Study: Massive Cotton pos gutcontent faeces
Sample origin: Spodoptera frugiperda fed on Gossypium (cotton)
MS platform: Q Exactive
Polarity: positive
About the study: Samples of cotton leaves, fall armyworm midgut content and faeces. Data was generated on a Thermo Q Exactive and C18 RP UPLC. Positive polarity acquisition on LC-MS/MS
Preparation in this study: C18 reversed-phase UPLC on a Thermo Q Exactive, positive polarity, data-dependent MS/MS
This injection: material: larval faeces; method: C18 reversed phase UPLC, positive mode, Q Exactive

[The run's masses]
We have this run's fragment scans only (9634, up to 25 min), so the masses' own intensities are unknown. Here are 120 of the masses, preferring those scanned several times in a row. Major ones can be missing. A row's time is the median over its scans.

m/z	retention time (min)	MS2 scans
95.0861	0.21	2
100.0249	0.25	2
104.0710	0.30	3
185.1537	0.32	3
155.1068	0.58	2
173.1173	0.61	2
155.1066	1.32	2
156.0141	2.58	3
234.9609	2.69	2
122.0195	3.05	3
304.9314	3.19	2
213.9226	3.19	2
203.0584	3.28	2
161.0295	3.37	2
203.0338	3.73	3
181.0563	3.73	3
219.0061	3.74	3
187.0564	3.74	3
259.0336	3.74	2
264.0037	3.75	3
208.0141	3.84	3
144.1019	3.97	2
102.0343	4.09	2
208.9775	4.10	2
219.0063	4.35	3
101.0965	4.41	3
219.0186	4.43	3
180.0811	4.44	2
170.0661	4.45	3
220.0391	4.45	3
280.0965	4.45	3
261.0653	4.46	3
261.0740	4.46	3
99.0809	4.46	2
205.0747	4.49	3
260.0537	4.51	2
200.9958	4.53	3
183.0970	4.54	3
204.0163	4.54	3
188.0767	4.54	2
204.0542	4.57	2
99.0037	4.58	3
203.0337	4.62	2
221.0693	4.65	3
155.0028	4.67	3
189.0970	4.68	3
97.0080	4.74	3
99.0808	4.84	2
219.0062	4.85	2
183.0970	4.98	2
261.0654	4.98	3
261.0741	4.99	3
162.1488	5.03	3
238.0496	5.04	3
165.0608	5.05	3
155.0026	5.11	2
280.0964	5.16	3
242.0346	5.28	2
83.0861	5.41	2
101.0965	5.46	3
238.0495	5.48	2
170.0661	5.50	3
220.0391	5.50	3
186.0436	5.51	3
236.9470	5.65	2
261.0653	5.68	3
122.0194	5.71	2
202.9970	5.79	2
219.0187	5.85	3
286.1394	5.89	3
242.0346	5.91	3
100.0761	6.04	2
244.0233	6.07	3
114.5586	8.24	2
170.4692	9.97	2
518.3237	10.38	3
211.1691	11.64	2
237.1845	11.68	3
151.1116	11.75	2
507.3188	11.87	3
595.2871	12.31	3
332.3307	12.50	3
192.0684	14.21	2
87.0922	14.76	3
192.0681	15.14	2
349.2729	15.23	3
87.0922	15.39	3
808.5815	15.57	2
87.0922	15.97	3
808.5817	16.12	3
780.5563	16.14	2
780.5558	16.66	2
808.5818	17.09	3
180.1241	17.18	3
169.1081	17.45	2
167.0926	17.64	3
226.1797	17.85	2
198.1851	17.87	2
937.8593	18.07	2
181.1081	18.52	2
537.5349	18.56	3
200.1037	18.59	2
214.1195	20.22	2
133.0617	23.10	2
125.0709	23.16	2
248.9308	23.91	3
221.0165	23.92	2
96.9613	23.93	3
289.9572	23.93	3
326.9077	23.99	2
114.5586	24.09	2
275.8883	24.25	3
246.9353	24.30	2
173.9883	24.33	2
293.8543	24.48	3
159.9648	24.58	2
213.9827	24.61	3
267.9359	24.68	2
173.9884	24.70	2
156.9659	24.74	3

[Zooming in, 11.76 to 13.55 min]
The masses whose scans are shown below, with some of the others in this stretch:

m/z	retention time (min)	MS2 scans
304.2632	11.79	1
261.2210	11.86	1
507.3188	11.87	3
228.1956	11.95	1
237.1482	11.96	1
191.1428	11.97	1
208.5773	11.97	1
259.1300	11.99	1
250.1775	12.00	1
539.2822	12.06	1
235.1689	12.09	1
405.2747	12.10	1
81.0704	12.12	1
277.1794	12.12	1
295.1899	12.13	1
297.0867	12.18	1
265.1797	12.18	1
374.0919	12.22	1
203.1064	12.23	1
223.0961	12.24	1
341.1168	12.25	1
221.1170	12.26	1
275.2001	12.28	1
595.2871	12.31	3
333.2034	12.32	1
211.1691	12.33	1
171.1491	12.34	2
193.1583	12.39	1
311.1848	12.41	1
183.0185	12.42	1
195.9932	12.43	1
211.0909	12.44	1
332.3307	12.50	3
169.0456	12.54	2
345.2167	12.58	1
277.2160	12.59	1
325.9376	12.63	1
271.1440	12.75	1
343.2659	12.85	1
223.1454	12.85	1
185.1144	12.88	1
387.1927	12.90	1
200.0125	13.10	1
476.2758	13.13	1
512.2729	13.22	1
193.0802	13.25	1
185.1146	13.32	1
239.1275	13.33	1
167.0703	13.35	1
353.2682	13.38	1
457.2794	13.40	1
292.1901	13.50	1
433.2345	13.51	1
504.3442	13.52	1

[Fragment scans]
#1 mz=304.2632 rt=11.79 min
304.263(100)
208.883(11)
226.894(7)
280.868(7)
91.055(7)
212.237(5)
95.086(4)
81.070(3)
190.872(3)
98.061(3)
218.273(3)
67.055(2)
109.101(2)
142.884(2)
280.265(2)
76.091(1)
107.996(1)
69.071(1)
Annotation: Tentative composition C20H34NO+. The call may need more than this one scan.

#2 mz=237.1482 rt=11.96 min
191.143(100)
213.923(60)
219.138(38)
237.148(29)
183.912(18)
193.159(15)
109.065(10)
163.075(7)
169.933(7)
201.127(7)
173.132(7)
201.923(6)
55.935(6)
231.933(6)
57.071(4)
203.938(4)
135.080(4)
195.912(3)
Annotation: Ion C14H21O3+, likely [M+H]+ of C14H20O3; structure open. Estimated probability 0.90.
Peak assignments: 57.071: C4H9+; 109.065: C7H9O+; 163.075: C10H11O2+ (loss of C4H10O); 173.132: C13H17+ (loss of CH2O2 + H2O); 191.143: C13H19O+ (loss of CH2O2); 193.159: C13H21O+ (loss of CO2); 201.127: C14H17O+ (loss of 2 H2O); 219.138: C14H19O2+ (loss of H2O); 237.148: precursor

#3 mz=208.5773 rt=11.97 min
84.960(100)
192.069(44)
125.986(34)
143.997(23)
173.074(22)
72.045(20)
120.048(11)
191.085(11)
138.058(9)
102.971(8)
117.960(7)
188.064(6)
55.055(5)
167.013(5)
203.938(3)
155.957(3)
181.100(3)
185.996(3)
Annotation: Formula: undetermined. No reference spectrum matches.

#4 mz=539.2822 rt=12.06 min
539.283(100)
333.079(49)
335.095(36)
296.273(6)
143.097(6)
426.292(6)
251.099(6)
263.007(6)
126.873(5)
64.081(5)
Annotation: Tentative composition C26H44NaO10+.

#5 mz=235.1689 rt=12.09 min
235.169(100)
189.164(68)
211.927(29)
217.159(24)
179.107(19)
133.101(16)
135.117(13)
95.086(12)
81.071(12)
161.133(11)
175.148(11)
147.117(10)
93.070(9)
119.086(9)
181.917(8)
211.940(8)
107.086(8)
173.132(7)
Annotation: Ion C15H23O2+, likely [M+H]+ of C15H22O2; structure open. Estimated probability 0.85.
Peak assignments: 81.071: C6H9+; 93.070: C7H9+; 95.086: C7H11+; 107.086: C8H11+; 119.086: C9H11+; 133.101: C10H13+; 135.117: C10H15+; 147.117: C11H15+ (loss of C4H8O2); 161.133: C12H17+ (loss of C3H6O2); 173.132: C13H17+ (loss of C2H6O2); 175.148: C13H19+ (loss of C2H4O2); 179.107: C11H15O2+ (loss of C4H8); 189.164: C14H21+ (loss of CH2O2); 217.159: C15H21O+ (loss of H2O); 235.169: precursor
Structure candidates for C15H22O2 [M+H]+, most likely first: Valerenic acid, CC(=CC1CCC(C)C2CCC(C)=C12)C(=O)O: 0.44; CC1=C2CCC(C(=O)O)C23CCC(C3)C1(C)C: 0.04; not listed: 0.52

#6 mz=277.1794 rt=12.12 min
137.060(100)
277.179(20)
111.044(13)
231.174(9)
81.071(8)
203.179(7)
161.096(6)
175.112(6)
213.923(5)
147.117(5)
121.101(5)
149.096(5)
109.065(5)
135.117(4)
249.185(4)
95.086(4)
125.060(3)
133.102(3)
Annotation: Ion formula C17H25O3+; adduct and structure open. Estimated probability 1.00.
Peak assignments: 81.071: C6H9+; 95.086: C7H11+; 109.065: C7H9O+; 111.044: C6H7O2+; 121.101: C9H13+; 135.117: C10H15+; 137.060: C8H9O2+; 147.117: C11H15+; 149.096: C10H13O+; 161.096: C11H13O+; 175.112: C12H15O+; 203.179: C15H23+ (loss of C2H2O3); 231.174: C16H23O+ (loss of CH2O2); 277.179: precursor

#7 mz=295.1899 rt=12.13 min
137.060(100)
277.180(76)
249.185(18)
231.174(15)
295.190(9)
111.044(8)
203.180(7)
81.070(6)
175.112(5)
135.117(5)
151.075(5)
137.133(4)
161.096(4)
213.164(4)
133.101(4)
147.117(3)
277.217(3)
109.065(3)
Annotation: Ion C17H27O4+, likely [M+H]+ of C17H26O4; structure open. Estimated probability 0.83.
Peak assignments: 81.070: C6H9+; 111.044: C6H7O2+; 135.117: C10H15+; 137.060: C8H9O2+; 137.133: C10H17+; 151.075: C9H11O2+; 161.096: C11H13O+; 175.112: C12H15O+; 203.180: C15H23+ (loss of C2H4O4); 231.174: C16H23O+ (loss of CH2O2 + H2O); 249.185: C16H25O2+ (loss of CH2O2); 277.180: C17H25O3+ (loss of H2O); 295.190: precursor

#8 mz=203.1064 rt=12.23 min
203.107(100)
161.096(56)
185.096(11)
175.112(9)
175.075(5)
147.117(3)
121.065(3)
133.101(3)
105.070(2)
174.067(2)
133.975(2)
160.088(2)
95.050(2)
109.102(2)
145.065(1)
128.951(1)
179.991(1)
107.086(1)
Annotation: Ion formula C13H15O2+; adduct and structure open. Estimated probability 0.97.
Peak assignments: 121.065: C8H9O+ (loss of C5H6O); 133.101: C10H13+ (loss of C3H2O2); 147.117: C11H15+ (loss of C2O2); 161.096: C11H13O+ (loss of C2H2O); 175.075: C11H11O2+ (loss of C2H4); 175.112: C12H15O+ (loss of CO); 185.096: C13H13O+ (loss of H2O); 203.107: precursor

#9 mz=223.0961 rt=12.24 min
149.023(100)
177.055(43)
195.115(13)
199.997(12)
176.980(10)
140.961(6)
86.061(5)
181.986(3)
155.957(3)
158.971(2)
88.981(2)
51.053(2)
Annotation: [M+H]+ of C12H14O4: Diethyl phthalate, CCOC(=O)c1ccccc1C(=O)OCC, or an isomer much like it. Estimated probability 0.97. Class: Benzene and substituted derivatives.
Peak assignments: 149.023: C8H5O3+ (loss of C4H10O); 177.055: C10H9O3+ (loss of C2H6O)
Structure candidates for C12H14O4 [M+H]+, most likely first: Diethyl phthalate, CCOC(=O)c1ccccc1C(=O)OCC: 0.48; not listed: 0.52

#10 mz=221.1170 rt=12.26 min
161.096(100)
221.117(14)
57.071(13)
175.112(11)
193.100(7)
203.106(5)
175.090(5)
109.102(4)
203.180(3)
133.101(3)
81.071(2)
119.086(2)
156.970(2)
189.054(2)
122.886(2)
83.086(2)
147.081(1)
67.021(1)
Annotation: Ion formula C13H17O3+; adduct and structure open. Estimated probability 1.00.
Peak assignments: 57.071: C4H9+; 161.096: C11H13O+ (loss of C2H4O2); 175.112: C12H15O+ (loss of CH2O2); 203.106: C13H15O2+ (loss of H2O); 221.117: precursor

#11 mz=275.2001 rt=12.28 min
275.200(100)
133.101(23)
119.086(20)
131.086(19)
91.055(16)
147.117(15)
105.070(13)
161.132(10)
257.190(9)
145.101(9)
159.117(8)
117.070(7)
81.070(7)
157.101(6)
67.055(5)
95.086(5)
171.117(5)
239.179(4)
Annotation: Ion formula C18H27O2+; adduct and structure open. Estimated probability 1.00. Class: Fatty Acyls.
Peak assignments: 67.055: C5H7+; 81.070: C6H9+; 91.055: C7H7+; 95.086: C7H11+; 105.070: C8H9+; 117.070: C9H9+; 119.086: C9H11+; 131.086: C10H11+; 133.101: C10H13+; 145.101: C11H13+; 147.117: C11H15+; 157.101: C12H13+; 159.117: C12H15+; 161.132: C12H17+; 171.117: C13H15+; 275.200: precursor

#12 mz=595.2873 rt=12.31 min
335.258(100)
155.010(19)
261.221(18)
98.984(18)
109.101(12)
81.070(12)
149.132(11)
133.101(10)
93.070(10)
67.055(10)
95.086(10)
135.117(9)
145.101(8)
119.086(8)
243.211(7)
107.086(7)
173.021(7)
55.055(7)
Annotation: Probably LPI 18:3, C27H47O12P, as [M+H]+. Estimated probability 0.72.
Peak assignments: 55.055: C4H7+; 67.055: C5H7+; 81.070: C6H9+; 93.070: C7H9+; 95.086: C7H11+; 98.984: H4O4P+; 107.086: C8H11+; 109.101: C8H13+; 119.086: C9H11+; 133.101: C10H13+; 135.117: C10H15+; 145.101: C11H13+; 149.132: C11H17+; 155.010: C3H8O5P+; 173.021: C3H10O6P+; 243.211: C18H27+; 261.221: C18H29O+; 335.258: C21H35O3+

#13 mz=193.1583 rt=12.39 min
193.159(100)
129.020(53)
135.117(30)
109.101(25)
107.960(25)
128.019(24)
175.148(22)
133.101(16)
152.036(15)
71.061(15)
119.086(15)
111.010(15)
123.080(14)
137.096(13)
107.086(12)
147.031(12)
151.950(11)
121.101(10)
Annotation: Ion formula C13H21O+; adduct and structure open. Estimated probability 0.95.
Peak assignments: 107.086: C8H11+ (loss of C5H10O); 109.101: C8H13+ (loss of C5H8O); 119.086: C9H11+ (loss of C4H10O); 121.101: C9H13+ (loss of C4H8O); 123.080: C8H11O+ (loss of C5H10); 133.101: C10H13+ (loss of C3H8O); 135.117: C10H15+ (loss of C3H6O); 137.096: C9H13O+ (loss of C4H8); 175.148: C13H19+ (loss of H2O); 193.159: precursor
Structure candidates for C13H20O [M+H]+, most likely first: 1-(6,6-dimethylcyclohexen-1-yl)-2-methylbut-2-en-1-one, CC=C(C)C(=O)C1=CCCCC1(C)C: 0.05; Ionone, CC(=O)C=CC1C(C)=CCCC1(C)C: 0.05; CC(C)=CC(=O)C1CC=C(C)C1(C)C: 0.04; 1-(3,3-dimethylcyclohexen-1-yl)-2-methylbut-2-en-1-one, CC=C(C)C(=O)C1=CC(C)(C)CCC1: 0.03; not listed: 0.83

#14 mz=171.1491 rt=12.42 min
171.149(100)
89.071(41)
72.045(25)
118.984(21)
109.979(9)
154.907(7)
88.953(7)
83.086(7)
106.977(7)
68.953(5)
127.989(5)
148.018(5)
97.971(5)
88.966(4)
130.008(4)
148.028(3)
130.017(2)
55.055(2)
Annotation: [M+H]+ of C9H18N2O, probably 3-Cyclohexyl-1,1-dimethylurea, CN(C)C(=O)NC1CCCCC1.

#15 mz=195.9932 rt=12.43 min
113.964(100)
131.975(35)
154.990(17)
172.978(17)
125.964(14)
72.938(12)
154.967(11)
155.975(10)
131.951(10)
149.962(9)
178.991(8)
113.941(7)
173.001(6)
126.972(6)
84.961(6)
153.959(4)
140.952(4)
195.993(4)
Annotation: Likely inorganic or metal-containing ion. Estimated probability 0.80.

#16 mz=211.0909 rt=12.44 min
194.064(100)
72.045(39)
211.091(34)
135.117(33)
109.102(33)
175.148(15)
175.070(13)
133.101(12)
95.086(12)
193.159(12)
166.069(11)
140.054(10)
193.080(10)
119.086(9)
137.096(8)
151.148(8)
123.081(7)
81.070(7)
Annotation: Neutral losses: NH3 to 194.064, 2 H2O to 175.070, CH3NO to 166.069. Small ions: 135.117 C10H15+, 133.101 C10H13+, 123.081 C8H11O+, 119.086 C9H11+, 109.102 C8H13+, 95.086 C7H11+, 81.070 C6H9+, 72.045 C3H6NO+. Formula: undetermined. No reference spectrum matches.

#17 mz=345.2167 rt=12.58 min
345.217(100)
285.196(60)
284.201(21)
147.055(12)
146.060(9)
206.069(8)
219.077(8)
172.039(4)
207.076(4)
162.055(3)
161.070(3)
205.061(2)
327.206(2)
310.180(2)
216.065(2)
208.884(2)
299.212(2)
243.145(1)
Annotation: Ion C20H29N2O3+, likely [M+H]+ of C20H28N2O3; structure open. Estimated probability 0.85.
Peak assignments: 146.060: C9H8NO+; 147.055: C8H7N2O+; 161.070: C9H9N2O+; 162.055: C9H8NO2+; 172.039: C10H6NO2+; 205.061: C10H9N2O3+; 206.069: C10H10N2O3+•; 207.076: C10H11N2O3+; 219.077: C11H11N2O3+; 284.201: C19H26NO+ (loss of CH3NO2); 285.196: C18H25N2O+ (loss of C2H4O2); 345.217: precursor

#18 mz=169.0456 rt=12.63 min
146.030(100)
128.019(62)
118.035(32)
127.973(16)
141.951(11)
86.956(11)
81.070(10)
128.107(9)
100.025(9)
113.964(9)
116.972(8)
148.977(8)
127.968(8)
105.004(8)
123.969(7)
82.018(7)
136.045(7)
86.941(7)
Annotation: Likely magnesium adduct ion: MgC5H9N2O3+. This scan alone may not settle the call. Estimated probability 0.91.

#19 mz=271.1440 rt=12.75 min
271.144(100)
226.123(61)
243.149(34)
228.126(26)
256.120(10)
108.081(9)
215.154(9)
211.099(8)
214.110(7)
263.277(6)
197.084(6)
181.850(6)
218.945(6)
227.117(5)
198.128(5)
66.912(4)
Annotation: Ion C16H19N2O2+, likely [M+H]+ of C16H18N2O2; structure open. Estimated probability 0.89.
Peak assignments: 108.081: C7H10N+; 198.128: C14H16N+ (loss of C2H3NO2); 211.099: C14H13NO+•; 214.110: C13H14N2O+•; 215.154: C14H19N2+ (loss of C2O2); 226.123: C15H16NO+ (loss of CH3NO); 228.126: C14H16N2O+•; 243.149: C15H19N2O+ (loss of CO); 256.120: C15H16N2O2+•; 271.144: precursor

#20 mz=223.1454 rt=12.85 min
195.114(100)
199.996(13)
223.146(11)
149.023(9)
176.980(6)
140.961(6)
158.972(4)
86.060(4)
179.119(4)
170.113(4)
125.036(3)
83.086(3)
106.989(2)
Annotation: Neutral losses: C2H4 to 195.114. Tentative formulas, best first: C10H24O3P+, score 0.53. The first would be C10H23O3P as [M+H]+. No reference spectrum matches.

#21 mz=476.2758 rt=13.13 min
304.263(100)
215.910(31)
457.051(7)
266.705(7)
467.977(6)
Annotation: Tentative composition C23H43NO7P+. Estimated probability 0.56.
Peak assignments: 304.263: C20H34NO+
Structure candidates for C23H42NO7P [M+H]+, most likely first: GP-NAE 18:3, CCC=CCC=CCC=CCCCCCCCC(=O)NCCOP(=O)(O)OCC(O)CO: 0.41; not listed: 0.59

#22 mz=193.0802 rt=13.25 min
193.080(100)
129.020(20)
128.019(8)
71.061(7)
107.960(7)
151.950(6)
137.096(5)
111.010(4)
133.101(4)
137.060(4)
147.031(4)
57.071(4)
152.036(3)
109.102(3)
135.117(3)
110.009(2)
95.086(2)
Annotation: Small ions: 133.101 C10H13+. Formula: undetermined. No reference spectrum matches.

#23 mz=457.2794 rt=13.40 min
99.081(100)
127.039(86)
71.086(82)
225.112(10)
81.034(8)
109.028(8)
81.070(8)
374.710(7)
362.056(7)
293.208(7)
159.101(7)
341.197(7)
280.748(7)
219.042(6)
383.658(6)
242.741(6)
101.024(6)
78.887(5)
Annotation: Ion formula C24H41O8+; adduct and structure open. Estimated probability 0.98.
Peak assignments: 71.086: C5H11+; 81.034: C5H5O+; 81.070: C6H9+; 99.081: C6H11O+; 101.024: C4H5O3+; 109.028: C6H5O2+; 127.039: C6H7O3+; 159.101: C8H15O3+; 225.112: C12H17O4+; 341.197: C18H29O6+

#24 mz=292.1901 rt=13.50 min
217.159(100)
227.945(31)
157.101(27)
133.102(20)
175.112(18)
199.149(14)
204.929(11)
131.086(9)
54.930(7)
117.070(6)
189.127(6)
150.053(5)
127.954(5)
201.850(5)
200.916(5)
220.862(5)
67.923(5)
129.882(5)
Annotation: Ion formula C17H26NO3+; adduct and structure open. Estimated probability 0.97.
Peak assignments: 117.070: C9H9+; 131.086: C10H11+; 133.102: C10H13+; 157.101: C12H13+; 175.112: C12H15O+; 199.149: C15H19+ (loss of C2H7NO3); 217.159: C15H21O+ (loss of C2H5NO2)

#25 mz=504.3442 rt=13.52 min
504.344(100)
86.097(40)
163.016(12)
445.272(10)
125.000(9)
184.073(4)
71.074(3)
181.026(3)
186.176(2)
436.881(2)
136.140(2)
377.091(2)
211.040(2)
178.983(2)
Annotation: Tentative composition C26H51NO6P+. Estimated probability 0.84. Class: Glycerophospholipids.
Peak assignments: 86.097: C5H12N+; 125.000: C2H6O4P+; 163.016: C5H8O4P+; 181.026: C5H10O5P+; 184.073: C5H15NO4P+; 445.272: C23H42O6P+ (loss of C3H9N); 504.344: precursor

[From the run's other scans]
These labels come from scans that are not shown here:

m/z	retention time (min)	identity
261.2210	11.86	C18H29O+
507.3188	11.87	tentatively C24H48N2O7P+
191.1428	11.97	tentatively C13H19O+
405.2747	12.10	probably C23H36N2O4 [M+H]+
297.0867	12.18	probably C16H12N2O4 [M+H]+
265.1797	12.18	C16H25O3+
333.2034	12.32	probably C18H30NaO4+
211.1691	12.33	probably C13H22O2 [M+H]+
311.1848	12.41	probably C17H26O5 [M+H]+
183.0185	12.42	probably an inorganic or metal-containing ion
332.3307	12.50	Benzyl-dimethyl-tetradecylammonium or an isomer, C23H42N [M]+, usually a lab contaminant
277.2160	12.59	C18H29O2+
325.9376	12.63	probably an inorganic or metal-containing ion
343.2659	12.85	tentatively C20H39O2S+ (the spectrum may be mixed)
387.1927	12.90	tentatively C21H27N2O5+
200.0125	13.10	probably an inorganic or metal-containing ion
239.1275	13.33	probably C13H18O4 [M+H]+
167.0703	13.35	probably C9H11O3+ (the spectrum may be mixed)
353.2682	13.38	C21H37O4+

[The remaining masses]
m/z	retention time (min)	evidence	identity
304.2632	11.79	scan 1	tentatively C20H34NO+
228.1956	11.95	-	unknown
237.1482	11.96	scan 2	probably C14H20O3 [M+H]+
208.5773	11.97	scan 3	unknown
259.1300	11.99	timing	probably [M+Na]+ of the molecule that gives 237.1482 (C14H20O3)
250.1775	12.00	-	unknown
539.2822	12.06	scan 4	tentatively C26H44NaO10+
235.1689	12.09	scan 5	probably C15H22O2 [M+H]+
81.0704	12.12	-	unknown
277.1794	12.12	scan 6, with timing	probably [M+H-H2O]+ of the molecule that gives 295.1899 (C17H26O4)
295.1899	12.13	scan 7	probably C17H26O4 [M+H]+
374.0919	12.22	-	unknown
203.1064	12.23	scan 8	C13H15O2+
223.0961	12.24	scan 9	Diethyl phthalate or an isomer, C12H14O4 [M+H]+, usually a lab contaminant
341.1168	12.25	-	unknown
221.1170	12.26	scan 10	C13H17O3+
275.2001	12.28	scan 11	C18H27O2+
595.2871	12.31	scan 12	likely LPI 18:3, C27H47O12P [M+H]+
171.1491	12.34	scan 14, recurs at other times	likely 3-Cyclohexyl-1,1-dimethylurea, C9H18N2O [M+H]+ (perhaps background, or a peak's tail)
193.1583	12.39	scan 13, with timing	probably [M+H-H2O]+ of the molecule that gives 211.1691 (C13H22O2)
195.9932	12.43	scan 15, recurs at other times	probably an inorganic or metal-containing ion (perhaps background, or a peak's tail)
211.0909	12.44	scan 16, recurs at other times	unknown (perhaps background, or a peak's tail)
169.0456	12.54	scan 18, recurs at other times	probably a magnesium adduct ion (perhaps background, or a peak's tail)
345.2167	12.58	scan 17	probably C20H28N2O3 [M+H]+
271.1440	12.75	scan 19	probably C16H18N2O2 [M+H]+
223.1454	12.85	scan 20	unknown
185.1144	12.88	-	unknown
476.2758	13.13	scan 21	tentatively C23H43NO7P+
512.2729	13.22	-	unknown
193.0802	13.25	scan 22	unknown
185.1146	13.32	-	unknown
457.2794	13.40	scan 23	C24H41O8+
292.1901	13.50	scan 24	C17H26NO3+
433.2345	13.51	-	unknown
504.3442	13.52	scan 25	tentatively C26H51NO6P+

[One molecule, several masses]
- At 11.96 min, 2 masses probably come from one molecule, C14H20O3: 237.1482 [M+H]+ and 259.1300 [M+Na]+.
- At 12.13 min, 2 masses probably come from one molecule, C17H26O4: 295.1899 [M+H]+ and 277.1794 [M+H-H2O]+.
- At 12.33 min, 2 masses probably come from one molecule, C13H22O2: 211.1691 [M+H]+ and 193.1583 [M+H-H2O]+.